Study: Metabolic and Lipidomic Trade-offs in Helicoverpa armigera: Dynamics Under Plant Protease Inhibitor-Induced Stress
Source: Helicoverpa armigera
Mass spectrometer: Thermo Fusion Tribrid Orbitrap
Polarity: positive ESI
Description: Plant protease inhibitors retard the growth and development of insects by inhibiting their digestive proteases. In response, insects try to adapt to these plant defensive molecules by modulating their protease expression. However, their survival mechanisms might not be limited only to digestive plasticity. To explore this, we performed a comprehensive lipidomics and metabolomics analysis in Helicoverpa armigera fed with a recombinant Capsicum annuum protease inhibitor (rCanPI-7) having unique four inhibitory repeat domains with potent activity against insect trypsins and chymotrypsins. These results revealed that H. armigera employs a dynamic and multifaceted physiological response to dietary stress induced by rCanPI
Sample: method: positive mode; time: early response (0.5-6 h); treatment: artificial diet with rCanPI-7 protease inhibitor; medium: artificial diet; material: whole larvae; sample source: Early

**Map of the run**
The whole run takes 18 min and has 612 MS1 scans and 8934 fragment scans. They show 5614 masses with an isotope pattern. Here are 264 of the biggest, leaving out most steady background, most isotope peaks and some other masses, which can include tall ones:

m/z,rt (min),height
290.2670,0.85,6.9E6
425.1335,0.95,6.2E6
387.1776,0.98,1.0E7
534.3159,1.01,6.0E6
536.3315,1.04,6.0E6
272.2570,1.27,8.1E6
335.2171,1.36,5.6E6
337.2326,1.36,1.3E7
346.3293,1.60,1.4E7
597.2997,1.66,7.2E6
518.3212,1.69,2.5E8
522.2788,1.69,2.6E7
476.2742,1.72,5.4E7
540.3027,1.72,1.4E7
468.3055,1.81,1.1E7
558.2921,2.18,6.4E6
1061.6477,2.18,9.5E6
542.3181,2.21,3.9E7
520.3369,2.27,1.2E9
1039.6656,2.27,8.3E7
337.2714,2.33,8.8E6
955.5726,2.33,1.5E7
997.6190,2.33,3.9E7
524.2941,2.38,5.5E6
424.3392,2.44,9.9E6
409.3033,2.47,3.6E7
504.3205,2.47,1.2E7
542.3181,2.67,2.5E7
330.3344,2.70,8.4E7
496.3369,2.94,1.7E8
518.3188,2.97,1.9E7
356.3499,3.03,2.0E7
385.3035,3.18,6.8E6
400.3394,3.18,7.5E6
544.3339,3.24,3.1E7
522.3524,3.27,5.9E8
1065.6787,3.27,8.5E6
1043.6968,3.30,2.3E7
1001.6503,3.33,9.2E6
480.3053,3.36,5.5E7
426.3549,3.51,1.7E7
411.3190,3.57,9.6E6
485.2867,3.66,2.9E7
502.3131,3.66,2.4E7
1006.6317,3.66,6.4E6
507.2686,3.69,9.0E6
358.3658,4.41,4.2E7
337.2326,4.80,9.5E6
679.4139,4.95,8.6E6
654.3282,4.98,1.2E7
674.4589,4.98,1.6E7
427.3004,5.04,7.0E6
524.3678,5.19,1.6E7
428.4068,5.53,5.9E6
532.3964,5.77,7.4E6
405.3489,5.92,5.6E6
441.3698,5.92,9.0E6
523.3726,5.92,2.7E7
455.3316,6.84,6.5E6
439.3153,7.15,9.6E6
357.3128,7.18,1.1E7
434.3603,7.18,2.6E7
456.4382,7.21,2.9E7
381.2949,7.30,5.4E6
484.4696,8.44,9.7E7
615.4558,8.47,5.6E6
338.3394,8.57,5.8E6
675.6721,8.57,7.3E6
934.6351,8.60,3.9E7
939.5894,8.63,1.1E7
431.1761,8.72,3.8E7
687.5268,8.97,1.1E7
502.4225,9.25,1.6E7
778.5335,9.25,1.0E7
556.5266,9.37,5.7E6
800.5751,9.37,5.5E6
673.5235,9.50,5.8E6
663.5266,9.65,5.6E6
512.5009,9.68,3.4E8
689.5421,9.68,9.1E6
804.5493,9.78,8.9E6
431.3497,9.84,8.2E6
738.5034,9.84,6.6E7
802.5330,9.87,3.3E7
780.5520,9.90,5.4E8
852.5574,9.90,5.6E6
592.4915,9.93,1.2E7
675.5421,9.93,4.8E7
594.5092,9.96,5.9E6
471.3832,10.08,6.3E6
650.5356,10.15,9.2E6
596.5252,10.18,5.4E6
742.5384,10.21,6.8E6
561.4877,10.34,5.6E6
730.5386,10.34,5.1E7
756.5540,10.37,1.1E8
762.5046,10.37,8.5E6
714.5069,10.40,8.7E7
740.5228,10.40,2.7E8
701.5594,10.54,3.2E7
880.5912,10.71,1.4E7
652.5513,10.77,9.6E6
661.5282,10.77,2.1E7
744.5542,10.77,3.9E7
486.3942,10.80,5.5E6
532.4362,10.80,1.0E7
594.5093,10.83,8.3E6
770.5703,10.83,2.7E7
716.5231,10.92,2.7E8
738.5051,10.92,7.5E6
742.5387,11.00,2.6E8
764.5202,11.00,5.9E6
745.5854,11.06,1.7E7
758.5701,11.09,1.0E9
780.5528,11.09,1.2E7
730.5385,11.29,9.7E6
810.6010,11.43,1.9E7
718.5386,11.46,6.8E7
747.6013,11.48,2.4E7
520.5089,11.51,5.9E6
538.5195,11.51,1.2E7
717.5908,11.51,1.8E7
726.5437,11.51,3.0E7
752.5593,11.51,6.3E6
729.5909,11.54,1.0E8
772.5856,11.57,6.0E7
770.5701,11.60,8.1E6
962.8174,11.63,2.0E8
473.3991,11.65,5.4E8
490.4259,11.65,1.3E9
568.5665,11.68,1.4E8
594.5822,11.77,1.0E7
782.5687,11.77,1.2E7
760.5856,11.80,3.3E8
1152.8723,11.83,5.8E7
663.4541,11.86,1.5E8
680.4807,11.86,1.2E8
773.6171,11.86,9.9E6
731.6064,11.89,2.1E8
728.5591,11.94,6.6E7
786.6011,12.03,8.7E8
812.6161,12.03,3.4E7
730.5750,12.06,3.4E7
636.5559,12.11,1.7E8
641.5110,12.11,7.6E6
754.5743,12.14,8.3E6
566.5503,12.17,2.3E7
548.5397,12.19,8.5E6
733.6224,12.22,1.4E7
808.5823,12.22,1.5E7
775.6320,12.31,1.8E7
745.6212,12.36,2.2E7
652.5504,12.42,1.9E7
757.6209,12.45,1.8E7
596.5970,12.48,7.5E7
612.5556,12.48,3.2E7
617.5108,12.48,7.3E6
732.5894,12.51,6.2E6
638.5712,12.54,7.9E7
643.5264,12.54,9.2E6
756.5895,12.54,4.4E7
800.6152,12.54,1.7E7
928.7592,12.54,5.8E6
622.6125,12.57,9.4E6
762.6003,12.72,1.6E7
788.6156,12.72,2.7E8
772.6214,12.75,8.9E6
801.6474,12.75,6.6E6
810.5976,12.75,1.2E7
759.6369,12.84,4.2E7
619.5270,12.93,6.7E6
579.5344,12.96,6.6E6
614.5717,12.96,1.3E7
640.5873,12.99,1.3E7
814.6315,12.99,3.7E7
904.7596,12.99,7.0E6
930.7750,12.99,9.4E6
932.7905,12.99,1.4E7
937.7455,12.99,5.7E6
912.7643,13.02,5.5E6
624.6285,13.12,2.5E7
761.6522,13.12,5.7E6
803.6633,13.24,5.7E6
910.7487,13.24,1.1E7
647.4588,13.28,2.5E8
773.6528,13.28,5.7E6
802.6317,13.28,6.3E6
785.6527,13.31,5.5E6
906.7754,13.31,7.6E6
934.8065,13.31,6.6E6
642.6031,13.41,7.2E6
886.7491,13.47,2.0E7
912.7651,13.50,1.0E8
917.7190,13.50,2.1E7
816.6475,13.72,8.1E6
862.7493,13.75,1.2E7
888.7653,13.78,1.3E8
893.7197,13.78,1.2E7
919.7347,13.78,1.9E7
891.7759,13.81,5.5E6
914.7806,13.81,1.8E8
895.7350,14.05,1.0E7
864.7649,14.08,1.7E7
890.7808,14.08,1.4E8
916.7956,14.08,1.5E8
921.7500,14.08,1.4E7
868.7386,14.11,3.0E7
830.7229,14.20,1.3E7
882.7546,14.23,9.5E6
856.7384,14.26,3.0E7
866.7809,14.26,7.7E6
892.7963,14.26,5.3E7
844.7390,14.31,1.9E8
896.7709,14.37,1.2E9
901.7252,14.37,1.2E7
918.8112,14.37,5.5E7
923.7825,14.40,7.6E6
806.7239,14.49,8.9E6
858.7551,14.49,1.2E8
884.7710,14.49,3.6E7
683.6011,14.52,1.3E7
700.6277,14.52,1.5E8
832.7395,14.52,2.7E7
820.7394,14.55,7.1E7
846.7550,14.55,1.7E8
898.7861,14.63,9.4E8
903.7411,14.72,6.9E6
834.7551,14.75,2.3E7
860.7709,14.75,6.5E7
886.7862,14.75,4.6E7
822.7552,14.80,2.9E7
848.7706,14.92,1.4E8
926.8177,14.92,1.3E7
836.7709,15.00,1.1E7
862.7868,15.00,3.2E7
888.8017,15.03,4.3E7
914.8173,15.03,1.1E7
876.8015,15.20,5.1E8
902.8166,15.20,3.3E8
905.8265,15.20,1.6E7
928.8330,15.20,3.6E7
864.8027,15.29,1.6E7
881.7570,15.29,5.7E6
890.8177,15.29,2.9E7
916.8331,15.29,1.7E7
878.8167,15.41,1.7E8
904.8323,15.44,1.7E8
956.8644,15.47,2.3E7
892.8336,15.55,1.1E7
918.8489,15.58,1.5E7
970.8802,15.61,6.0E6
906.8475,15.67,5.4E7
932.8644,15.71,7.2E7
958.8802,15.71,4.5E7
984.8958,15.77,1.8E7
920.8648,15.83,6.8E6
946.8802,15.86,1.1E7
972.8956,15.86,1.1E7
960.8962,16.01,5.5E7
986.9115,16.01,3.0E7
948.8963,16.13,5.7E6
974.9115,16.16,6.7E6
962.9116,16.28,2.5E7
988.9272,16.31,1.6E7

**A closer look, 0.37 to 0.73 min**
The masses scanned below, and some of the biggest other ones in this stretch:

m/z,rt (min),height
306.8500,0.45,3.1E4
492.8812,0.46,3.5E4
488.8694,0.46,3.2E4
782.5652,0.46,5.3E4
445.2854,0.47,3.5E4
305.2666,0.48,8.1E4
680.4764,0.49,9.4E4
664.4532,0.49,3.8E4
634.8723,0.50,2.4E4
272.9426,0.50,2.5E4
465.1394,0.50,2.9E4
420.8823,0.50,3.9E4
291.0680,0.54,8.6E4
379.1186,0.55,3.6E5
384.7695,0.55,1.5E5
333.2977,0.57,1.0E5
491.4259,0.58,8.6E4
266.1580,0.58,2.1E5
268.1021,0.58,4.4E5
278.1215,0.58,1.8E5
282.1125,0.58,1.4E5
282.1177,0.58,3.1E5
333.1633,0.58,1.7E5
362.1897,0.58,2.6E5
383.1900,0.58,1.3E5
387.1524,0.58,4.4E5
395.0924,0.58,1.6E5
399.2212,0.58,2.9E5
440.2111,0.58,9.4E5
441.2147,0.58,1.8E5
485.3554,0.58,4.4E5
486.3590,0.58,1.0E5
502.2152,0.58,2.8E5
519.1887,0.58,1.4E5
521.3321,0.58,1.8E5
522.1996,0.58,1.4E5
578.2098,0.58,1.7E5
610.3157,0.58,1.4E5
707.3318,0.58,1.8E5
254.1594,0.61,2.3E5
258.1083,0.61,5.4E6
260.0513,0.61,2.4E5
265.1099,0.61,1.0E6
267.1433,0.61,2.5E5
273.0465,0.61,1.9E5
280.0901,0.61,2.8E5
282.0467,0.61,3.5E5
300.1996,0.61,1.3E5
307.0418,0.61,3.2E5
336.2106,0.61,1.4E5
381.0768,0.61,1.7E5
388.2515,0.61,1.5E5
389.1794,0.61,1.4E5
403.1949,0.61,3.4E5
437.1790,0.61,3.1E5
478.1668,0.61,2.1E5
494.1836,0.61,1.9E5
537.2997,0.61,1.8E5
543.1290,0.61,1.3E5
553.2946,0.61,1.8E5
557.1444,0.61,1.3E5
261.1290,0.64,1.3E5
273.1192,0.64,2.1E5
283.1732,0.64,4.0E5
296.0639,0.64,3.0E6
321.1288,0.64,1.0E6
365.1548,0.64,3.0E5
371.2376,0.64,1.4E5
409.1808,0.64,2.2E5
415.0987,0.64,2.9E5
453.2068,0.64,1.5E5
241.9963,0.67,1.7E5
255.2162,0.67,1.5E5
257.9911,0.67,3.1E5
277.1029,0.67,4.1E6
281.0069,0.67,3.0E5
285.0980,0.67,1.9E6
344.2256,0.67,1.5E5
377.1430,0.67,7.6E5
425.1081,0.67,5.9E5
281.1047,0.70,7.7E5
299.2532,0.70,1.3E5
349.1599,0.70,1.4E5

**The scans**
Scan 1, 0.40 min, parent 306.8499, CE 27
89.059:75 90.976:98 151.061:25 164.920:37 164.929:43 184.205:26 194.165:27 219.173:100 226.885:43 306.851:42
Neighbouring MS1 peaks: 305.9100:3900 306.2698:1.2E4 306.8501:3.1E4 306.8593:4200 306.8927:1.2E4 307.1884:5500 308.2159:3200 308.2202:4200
Reads as inorganic or metal-containing ion. This scan alone may not settle the call. The spectrum may be mixed.

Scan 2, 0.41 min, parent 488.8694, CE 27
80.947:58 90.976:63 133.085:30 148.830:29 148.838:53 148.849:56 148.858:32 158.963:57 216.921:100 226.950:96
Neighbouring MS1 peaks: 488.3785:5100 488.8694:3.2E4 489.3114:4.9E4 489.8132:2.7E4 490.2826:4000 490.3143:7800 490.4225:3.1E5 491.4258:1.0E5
Reads as inorganic or metal-containing ion. The spectrum may be mixed.

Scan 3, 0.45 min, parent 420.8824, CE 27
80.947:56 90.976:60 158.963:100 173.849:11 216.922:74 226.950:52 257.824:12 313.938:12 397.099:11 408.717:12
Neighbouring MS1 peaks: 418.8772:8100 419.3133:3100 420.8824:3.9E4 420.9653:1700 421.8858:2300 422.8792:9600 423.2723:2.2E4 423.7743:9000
Reads as inorganic or metal-containing ion.

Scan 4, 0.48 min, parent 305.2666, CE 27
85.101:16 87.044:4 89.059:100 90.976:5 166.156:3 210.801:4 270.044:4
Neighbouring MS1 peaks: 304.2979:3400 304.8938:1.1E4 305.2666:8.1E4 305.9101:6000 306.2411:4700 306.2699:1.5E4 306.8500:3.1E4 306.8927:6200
Ion C17H37O4+, likely [M+H]+ of C17H36O4; structure open. Class: Organooxygen compounds. This scan alone may not settle the call.
Possible structures for C17H36O4 [M+H]+ (probability):
- CCCCCCCCCCOCCOCCOCC(C)O (in silico) 0.14
- not listed 0.86
Peaks:
- m/z 87.044 C4H7O2+
- m/z 85.101 C6H13+

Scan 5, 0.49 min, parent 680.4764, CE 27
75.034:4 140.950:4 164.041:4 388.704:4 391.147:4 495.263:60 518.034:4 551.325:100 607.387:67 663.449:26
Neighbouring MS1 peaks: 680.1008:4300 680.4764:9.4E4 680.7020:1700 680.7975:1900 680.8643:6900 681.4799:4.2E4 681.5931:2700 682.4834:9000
[M+NH4]+ of C42H63O4P; best candidate, uncertain: Tris(2,4-di-tert-butylphenyl)phosphate, CC(C)(C)c1ccc(OP(=O)(Oc2ccc(C(C)(C)C)cc2C(C)(C)C)Oc2ccc(C(C)(C)C)cc2C(C)(C)C)c(C(C)(C)C)c1.
Possible structures for C42H63O4P [M+NH4]+ (probability):
- Tris(2,4-di-tert-butylphenyl)phosphate, CC(C)(C)c1ccc(OP(=O)(Oc2ccc(C(C)(C)C)cc2C(C)(C)C)Oc2ccc(C(C)(C)C)cc2C(C)(C)C)c(C(C)(C)C)c1 0.62
- not listed 0.38
Peaks:
- m/z 663.449 C42H64O4P+ (NH3 lost)
- m/z 607.387 C38H56O4P+ (C4H11N lost)
- m/z 551.325 C34H48O4P+
- m/z 495.263 C30H40O4P+

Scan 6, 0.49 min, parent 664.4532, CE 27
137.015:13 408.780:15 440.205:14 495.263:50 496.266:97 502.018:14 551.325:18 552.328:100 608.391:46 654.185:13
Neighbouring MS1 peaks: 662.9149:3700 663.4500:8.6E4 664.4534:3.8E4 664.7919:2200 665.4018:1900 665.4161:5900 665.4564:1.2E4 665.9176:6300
Composition C42H64O4P+; not identified further. What was isolated is the M+1 isotope of that ion.

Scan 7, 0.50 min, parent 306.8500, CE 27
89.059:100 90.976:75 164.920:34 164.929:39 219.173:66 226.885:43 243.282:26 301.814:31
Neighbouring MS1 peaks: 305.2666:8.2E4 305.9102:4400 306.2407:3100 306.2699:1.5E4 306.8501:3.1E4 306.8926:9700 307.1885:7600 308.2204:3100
Reads as inorganic or metal-containing ion. This scan alone may not settle the call. The spectrum may be mixed.

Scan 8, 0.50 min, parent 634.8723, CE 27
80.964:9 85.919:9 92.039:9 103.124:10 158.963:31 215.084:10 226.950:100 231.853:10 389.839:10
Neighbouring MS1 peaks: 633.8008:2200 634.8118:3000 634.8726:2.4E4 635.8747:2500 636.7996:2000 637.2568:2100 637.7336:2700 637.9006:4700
Reads as salt cluster ion.

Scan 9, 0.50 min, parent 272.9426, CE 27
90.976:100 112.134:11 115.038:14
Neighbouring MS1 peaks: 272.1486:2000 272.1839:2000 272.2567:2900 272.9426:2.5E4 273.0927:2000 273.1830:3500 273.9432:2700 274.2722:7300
Reads as inorganic or metal-containing ion. This scan alone may not settle the call.

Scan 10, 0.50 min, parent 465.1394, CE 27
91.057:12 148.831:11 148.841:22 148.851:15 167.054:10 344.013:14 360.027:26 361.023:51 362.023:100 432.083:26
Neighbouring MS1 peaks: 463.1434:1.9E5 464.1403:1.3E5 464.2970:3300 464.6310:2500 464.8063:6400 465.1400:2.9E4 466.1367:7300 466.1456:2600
Formula candidates: C23H21N4O7+, score 0.11. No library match.

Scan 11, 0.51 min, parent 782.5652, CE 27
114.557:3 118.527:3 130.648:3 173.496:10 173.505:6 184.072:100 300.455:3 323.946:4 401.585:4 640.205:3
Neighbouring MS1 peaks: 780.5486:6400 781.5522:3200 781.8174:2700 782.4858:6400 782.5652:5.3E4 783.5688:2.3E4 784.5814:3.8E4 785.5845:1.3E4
Ion C44H81NO8P+, likely [M+H]+ of C44H80NO8P; structure open. Class: Glycerophospholipids.
Peaks:
- m/z 184.072 C5H15NO4P+

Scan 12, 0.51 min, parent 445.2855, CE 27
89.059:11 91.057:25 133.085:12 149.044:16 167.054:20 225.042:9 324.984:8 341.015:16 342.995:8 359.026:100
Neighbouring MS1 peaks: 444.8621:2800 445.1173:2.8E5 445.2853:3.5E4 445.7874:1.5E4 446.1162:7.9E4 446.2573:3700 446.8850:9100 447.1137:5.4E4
Reads as siloxane background ion. The spectrum may be mixed.

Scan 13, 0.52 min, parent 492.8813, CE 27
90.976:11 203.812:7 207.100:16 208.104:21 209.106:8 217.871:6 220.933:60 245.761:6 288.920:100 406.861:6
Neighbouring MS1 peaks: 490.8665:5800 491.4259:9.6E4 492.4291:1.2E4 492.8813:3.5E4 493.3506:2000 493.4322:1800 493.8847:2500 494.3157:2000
Reads as inorganic or metal-containing ion. This scan alone may not settle the call.

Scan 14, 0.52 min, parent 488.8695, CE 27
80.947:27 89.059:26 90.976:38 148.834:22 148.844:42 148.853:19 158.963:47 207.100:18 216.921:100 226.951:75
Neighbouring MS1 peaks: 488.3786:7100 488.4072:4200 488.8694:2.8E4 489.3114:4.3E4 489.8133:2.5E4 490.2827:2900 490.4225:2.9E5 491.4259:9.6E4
Reads as inorganic or metal-containing ion. The spectrum may be mixed.

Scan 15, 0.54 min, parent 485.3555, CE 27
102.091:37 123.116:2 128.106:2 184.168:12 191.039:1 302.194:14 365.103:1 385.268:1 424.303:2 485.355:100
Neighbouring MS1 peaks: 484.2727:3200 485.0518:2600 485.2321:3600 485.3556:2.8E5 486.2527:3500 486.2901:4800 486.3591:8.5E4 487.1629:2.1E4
[M+H]+ of C26H48N2O6, probably CC1(C)CC(OC(=O)CCC(=O)OC2CC(C)(C)N(CCO)C(C)(C)C2)CC(C)(C)N1CCO. Class: Piperidines.
Possible structures for C26H48N2O6 [M+H]+ (probability):
- CC1(C)CC(OC(=O)CCC(=O)OC2CC(C)(C)N(CCO)C(C)(C)C2)CC(C)(C)N1CCO 0.70
- CCON1C(C)(C)CC(OC(=O)CCC(=O)OC2CC(C)(C)N(OCC)C(C)(C)C2)CC1(C)C 0.04
- not listed 0.26
Peaks:
- m/z 485.355 precursor
- m/z 424.303 C24H42NO5+ (C2H7NO lost)
- m/z 302.194 C15H28NO5+ (*OC(=O)CCC(=O)OC1CC(C)(C)N(CCO)C(C)(C)C1)
- m/z 184.168 C11H22NO+ (*C1CC(C)(C)N(CCO)C(C)(C)C1)
- m/z 128.106 C7H14NO+
- m/z 123.116 C9H15+
- m/z 102.091 C5H12NO+

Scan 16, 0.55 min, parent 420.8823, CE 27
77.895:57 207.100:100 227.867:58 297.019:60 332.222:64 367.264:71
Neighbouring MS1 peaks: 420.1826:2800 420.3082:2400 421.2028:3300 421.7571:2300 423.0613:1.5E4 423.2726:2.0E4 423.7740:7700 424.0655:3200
Reads as inorganic or metal-containing ion. This scan alone may not settle the call.

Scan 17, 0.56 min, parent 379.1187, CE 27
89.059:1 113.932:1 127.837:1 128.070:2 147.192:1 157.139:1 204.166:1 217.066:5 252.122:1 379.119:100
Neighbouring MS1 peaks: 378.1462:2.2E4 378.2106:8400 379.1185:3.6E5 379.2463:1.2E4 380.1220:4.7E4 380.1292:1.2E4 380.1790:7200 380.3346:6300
Losses from the precursor: C6H10O5 to 217.066. By mass alone: 89.059 C4H9O2+. No confident formula. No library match.

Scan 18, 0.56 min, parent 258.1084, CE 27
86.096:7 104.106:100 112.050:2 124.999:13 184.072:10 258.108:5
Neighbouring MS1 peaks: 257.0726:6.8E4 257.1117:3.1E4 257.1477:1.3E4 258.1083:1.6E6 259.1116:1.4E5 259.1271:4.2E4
By mass alone: 104.106 C5H14NO+, 86.096 C5H12N+. Formula candidates: C10H16N3O5+, score 0.53; C8H21NO6P+, score 0.15. The first would be C10H15N3O5 as [M+H]+. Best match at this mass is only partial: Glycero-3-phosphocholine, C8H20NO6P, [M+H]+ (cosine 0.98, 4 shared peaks).

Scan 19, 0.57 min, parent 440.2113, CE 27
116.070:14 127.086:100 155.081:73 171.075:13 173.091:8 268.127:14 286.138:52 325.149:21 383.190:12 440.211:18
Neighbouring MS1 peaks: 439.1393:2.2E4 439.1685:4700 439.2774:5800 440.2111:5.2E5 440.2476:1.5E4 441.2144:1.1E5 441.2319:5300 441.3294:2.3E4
[M+H]+ of C19H29N5O7; probably NCC(=O)N1CCCC1C(=O)N1CC(O)CC1C(=O)NCC(=O)N1CCCC1C(=O)O or a near isomer.
Peaks:
- m/z 440.211 precursor
- m/z 383.190 C17H27N4O6+ (C2H3NO lost)
- m/z 325.149 C14H21N4O5+
- m/z 286.138 C12H20N3O5+
- m/z 268.127 C12H18N3O4+
- m/z 173.091 C7H13N2O3+
- m/z 171.075 C7H11N2O3+
- m/z 155.081 C7H11N2O2+
- m/z 127.086 C6H11N2O+
- m/z 116.070 C5H10NO2+

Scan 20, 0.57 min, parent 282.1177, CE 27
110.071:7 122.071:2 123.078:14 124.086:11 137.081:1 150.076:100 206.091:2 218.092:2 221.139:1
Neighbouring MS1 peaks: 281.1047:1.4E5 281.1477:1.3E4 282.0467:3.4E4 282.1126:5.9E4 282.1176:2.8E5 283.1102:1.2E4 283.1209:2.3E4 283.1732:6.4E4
No confident formula. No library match.

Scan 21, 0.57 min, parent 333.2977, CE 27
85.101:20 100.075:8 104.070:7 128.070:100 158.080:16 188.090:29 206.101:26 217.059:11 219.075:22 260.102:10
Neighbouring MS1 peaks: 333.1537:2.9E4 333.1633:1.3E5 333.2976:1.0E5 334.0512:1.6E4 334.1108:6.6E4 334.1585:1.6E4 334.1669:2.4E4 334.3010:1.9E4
Best ion formula, uncertain: C19H41O4+. This scan alone may not settle the call. Much of the strong signal is not assigned to this ion. The spectrum may be mixed.

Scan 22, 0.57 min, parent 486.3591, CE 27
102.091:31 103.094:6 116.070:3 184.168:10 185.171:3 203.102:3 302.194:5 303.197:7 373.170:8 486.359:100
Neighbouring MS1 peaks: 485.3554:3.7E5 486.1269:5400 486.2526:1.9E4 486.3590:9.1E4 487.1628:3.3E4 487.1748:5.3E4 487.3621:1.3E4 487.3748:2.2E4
[M+H]+ of C26H48N2O6; best candidate, uncertain: CC1(C)CC(OC(=O)CCC(=O)OC2CC(C)(C)N(CCO)C(C)(C)C2)CC(C)(C)N1CCO. What was isolated is the M+1 isotope of that ion.

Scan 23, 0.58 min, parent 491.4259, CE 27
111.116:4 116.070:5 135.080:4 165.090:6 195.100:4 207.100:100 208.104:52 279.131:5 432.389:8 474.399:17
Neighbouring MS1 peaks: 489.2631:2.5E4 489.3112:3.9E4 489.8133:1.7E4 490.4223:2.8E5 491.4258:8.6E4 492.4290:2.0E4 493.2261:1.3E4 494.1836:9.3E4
[M+NH4]+ of C31H52O3; a weak lead is alpha-TOCHOPHERYL ACETATE, CC(=O)Oc1c(C)c(C)c2c(c1C)CCC(C)(CCCC(C)CCCC(C)CCCC(C)C)O2 or something close to it. What was isolated is the M+1 isotope of that ion.

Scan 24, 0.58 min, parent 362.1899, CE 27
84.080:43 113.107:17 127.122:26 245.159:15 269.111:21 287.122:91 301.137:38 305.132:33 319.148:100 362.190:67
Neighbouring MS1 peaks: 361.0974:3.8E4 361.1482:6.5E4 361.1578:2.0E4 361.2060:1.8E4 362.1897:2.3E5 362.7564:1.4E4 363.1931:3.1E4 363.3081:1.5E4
By mass alone: 127.122 C7H15N2+, 113.107 C6H13N2+, 84.080 C5H10N+. Formula candidates: C19H28N3O2S+, score 0.21. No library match.

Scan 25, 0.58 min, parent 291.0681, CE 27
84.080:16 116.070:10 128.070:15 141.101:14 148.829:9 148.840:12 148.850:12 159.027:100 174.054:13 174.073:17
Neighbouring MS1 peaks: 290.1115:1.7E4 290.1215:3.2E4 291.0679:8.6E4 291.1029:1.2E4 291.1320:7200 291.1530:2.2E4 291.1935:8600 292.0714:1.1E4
[M+Na]+ of C10H12N4O5; a weak lead is Inosine, O=c1nc[nH]c2c1ncn2C1OC(CO)C(O)C1O or something close to it. This scan alone may not settle the call.
Possible structures for C10H12N4O5 [M+Na]+ (probability):
- Inosine, O=c1nc[nH]c2c1ncn2C1OC(CO)C(O)C1O 0.34
- Allopurinol riboside, OCC1OC(n2ncc3c(O)ncnc32)C(O)C1O 0.07
- not listed 0.59
Peaks:
- m/z 159.027 C5H4N4NaO+
- m/z 128.070 C6H10NO2+
- m/z 116.070 C5H10NO2+
- m/z 84.080 C5H10N+

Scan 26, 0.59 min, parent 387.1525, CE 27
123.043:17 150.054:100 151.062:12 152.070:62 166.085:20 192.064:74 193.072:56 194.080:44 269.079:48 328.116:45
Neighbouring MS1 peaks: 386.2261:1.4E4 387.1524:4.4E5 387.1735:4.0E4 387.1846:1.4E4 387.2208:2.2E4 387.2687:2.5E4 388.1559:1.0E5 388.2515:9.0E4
[M+H]+ of C20H22N2O6; a weak lead is N-Acetyldopamine dimer-3, CC(=O)NCCc1ccc2c(c1)OC(NC(C)=O)C(c1ccc(O)c(O)c1)O2 or something close to it.
Possible structures for C20H22N2O6 [M+H]+ (probability):
- N-Acetyldopamine dimer-3, CC(=O)NCCc1ccc2c(c1)OC(NC(C)=O)C(c1ccc(O)c(O)c1)O2 0.38
- N-Acetyldopamine dimer-1, CC(=O)NCCc1ccc2c(c1)OC(c1ccc(O)c(O)c1)C(NC(C)=O)O2 0.35
- not listed 0.27
Peaks:
- m/z 328.116 C18H18NO5+ (C2H5NO lost)
- m/z 269.079 C16H13O4+
- m/z 194.080 C10H12NO3+
- m/z 192.064 C10H10NO3+
- m/z 166.085 C9H12NO2+
- m/z 152.070 C8H10NO2+
- m/z 150.054 C8H8NO2+
- m/z 123.043 C7H7O2+

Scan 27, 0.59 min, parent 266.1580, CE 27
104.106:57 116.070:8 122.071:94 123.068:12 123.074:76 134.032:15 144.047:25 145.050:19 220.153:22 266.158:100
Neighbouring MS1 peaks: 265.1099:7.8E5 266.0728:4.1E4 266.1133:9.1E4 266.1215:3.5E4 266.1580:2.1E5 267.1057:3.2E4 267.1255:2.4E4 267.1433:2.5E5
Best ion formula, uncertain: C11H24NO6+. This scan alone may not settle the call. The spectrum may be mixed.

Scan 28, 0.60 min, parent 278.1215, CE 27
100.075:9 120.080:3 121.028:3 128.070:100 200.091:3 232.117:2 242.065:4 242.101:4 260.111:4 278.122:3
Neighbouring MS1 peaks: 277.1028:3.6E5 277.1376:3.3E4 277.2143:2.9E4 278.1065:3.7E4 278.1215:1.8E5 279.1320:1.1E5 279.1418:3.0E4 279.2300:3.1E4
Best ion formula, uncertain: C11H20NO7+.
Peaks:
- m/z 278.122 precursor
- m/z 128.070 C6H10NO2+
- m/z 100.075 C5H10NO+

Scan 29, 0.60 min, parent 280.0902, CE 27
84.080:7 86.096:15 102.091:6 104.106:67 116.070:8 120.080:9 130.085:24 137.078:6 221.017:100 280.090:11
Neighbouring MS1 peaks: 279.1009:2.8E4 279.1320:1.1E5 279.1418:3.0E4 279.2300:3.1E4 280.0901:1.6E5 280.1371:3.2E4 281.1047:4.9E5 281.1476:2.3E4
[M+Na]+ of C8H20NO6P; probably Glycero-3-phosphocholine, C[N+](C)(C)CCOP(=O)([O-])OCC(O)CO or a near isomer.
Possible structures for C8H20NO6P [M+Na]+ (probability):
- Glycero-3-phosphocholine, C[N+](C)(C)CCOP(=O)([O-])OCC(O)CO 0.37
- beta-glycerylphosphocholine, C[N+](C)(C)CCOP(=O)([O-])OC(CO)CO 0.07
- not listed 0.56
Peaks:
- m/z 280.090 precursor
- m/z 221.017 C5H11NaO6P+ (C3H9N lost)
- m/z 130.085 C6H12NO2+
- m/z 120.080 C8H10N+
- m/z 116.070 C5H10NO2+
- m/z 104.106 C5H14NO+
- m/z 102.091 C5H12NO+
- m/z 86.096 C5H12N+
- m/z 84.080 C5H10N+

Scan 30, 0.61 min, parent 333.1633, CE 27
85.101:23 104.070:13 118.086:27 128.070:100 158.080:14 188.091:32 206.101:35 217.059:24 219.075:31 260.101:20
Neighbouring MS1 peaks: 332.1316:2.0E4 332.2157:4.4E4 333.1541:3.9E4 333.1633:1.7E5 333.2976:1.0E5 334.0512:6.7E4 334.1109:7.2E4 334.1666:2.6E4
By mass alone: 118.086 C5H12NO2+, 104.070 C4H10NO2+, 85.101 C6H13+. Formula candidates: C14H25N2O7+, score 0.09. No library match. The spectrum may be mixed.

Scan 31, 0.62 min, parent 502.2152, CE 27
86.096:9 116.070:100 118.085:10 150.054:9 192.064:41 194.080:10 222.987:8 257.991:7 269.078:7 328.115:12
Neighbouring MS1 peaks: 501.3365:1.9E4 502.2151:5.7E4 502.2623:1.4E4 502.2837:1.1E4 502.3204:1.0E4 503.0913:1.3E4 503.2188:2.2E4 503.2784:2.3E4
By mass alone: 118.085 C5H12NO2+, 116.070 C5H10NO2+, 86.096 C5H12N+. No confident formula. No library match.

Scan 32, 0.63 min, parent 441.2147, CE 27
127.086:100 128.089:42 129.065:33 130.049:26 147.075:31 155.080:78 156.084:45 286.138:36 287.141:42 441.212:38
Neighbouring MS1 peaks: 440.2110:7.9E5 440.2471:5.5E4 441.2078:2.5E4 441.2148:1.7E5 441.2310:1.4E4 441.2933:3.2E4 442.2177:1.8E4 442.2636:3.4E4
[M+H]+ of C19H29N5O7; a weak lead is NCC(=O)N1CCCC1C(=O)N1CC(O)CC1C(=O)NCC(=O)N1CCCC1C(=O)O or something close to it. What was isolated is the M+1 isotope of that ion.

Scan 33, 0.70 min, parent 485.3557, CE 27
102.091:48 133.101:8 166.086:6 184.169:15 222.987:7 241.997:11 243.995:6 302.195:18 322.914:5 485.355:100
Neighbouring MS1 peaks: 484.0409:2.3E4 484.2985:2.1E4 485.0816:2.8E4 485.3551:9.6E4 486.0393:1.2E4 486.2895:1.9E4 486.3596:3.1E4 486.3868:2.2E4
[M+H]+ of C26H48N2O6; best candidate, uncertain: CC1(C)CC(OC(=O)CCC(=O)OC2CC(C)(C)N(CCO)C(C)(C)C2)CC(C)(C)N1CCO. This scan alone may not settle the call.
Possible structures for C26H48N2O6 [M+H]+ (probability):
- CC1(C)CC(OC(=O)CCC(=O)OC2CC(C)(C)N(CCO)C(C)(C)C2)CC(C)(C)N1CCO 0.65
- CCON1C(C)(C)CC(OC(=O)CCC(=O)OC2CC(C)(C)N(OCC)C(C)(C)C2)CC1(C)C 0.03
- not listed 0.32
Peaks:
- m/z 485.355 precursor
- m/z 302.195 C15H28NO5+
- m/z 184.169 C11H22NO+
- m/z 166.086 C9H12NO2+
- m/z 133.101 C10H13+
- m/z 102.091 C5H12NO+

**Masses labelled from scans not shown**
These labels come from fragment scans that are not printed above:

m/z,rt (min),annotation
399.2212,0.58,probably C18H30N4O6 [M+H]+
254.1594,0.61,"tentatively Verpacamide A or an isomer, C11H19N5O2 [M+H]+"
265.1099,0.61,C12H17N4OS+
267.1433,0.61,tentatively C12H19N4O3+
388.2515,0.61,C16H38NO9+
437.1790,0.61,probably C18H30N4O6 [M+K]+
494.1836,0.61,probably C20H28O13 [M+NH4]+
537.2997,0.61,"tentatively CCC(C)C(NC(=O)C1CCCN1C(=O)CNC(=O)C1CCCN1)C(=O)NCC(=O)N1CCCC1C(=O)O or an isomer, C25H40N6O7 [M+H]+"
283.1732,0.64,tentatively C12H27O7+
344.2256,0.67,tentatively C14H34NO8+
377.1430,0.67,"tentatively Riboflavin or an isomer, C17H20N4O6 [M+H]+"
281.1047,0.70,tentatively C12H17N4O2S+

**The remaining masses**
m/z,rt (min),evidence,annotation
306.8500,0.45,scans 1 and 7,probably an inorganic or metal-containing ion
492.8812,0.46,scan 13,probably an inorganic or metal-containing ion
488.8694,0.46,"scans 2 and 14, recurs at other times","probably an inorganic or metal-containing ion (perhaps background, or a peak's tail)"
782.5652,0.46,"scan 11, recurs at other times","probably C44H80NO8P [M+H]+ (perhaps background, or a peak's tail)"
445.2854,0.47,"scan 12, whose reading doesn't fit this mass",no label
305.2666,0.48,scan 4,probably C17H36O4 [M+H]+
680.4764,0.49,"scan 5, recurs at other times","tentatively Tris(2,4-di-tert-butylphenyl)phosphate, C42H63O4P [M+NH4]+, usually a lab contaminant (perhaps background, or a peak's tail)"
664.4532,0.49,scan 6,perhaps an isotope peak of C42H64O4P+
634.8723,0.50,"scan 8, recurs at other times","probably a salt cluster ion (perhaps background, or a peak's tail)"
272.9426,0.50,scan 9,probably an inorganic or metal-containing ion
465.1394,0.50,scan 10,no label
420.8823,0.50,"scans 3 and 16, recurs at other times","probably an inorganic or metal-containing ion (perhaps background, or a peak's tail)"
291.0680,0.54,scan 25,"tentatively Inosine or an isomer, C10H12N4O5 [M+Na]+"
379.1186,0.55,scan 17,no label
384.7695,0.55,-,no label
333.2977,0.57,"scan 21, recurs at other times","tentatively C19H41O4+ (the spectrum may be mixed) (perhaps background, or a peak's tail)"
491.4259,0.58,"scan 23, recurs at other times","perhaps an isotope peak of C31H56NO3+ (perhaps background, or a peak's tail)"
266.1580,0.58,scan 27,tentatively C11H24NO6+ (the spectrum may be mixed)
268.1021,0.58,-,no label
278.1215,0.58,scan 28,tentatively C11H20NO7+
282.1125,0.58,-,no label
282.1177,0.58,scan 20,no label
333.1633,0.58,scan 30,no label
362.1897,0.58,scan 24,no label
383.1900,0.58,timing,probably an in-source fragment of the molecule that gives 440.2111 (C19H29N5O7)
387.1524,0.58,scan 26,"tentatively N-Acetyldopamine dimer-3 or an isomer, C20H22N2O6 [M+H]+"
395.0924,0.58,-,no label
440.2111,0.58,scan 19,"likely NCC(=O)N1CCCC1C(=O)N1CC(O)CC1C(=O)NCC(=O)N1CCCC1C(=O)O or an isomer, C19H29N5O7 [M+H]+"
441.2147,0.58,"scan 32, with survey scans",probably an isotope peak of 440.2111
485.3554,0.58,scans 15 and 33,"likely CC1(C)CC(OC(=O)CCC(=O)OC2CC(C)(C)N(CCO)C(C)(C)C2)CC(C)(C)N1CCO, C26H48N2O6 [M+H]+, usually a lab contaminant"
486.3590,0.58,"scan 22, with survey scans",probably an isotope peak of 485.3554
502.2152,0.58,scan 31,no label
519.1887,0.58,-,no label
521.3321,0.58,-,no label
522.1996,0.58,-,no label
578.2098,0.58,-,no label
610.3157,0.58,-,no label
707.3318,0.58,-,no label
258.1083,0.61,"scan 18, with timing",probably [M+H]+ of the molecule that gives 280.0901 (likely Glycero-3-phosphocholine or an isomer)
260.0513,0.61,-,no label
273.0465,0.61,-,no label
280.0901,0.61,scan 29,"likely Glycero-3-phosphocholine or an isomer, C8H20NO6P [M+Na]+"
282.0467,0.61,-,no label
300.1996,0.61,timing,probably [M+NH4]+ of the molecule that gives 283.1732 (tentatively C12H26O7)
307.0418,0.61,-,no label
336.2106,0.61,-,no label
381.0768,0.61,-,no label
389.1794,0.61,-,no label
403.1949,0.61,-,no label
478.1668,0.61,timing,probably [M+K]+ of the molecule that gives 440.2111 (C19H29N5O7)
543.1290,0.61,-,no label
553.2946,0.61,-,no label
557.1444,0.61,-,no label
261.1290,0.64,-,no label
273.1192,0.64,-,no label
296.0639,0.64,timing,probably [M+K]+ of the molecule that gives 280.0901 (likely Glycero-3-phosphocholine or an isomer)
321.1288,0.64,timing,probably [M+K]+ of the molecule that gives 283.1732 (tentatively C12H26O7)
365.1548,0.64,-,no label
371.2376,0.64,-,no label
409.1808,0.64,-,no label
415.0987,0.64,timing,probably [M+K]+ of the molecule that gives 377.1430 (tentatively Riboflavin or an isomer)
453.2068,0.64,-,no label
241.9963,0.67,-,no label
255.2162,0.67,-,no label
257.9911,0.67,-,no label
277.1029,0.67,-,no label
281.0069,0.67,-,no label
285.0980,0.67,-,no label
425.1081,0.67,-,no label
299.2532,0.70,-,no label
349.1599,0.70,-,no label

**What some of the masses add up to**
- At 0.58 min, 3 masses probably come from one molecule, likely NCC(=O)N1CCCC1C(=O)N1CC(O)CC1C(=O)NCC(=O)N1CCCC1C(=O)O or an isomer (C19H29N5O7): 440.2111 [M+H]+, 478.1668 [M+K]+ and 383.1900 fragment.
- At 0.61 min, 3 masses probably come from one molecule, likely Glycero-3-phosphocholine or an isomer (C8H20NO6P): 280.0901 [M+Na]+, 258.1083 [M+H]+ and 296.0639 [M+K]+.
- At 0.64 min, 3 masses probably come from one molecule, C12H26O7: 283.1732 [M+H]+, 300.1996 [M+NH4]+ and 321.1288 [M+K]+.
- At 0.67 min, 2 masses probably come from one molecule, tentatively Riboflavin or an isomer (C17H20N4O6): 377.1430 [M+H]+ and 415.0987 [M+K]+.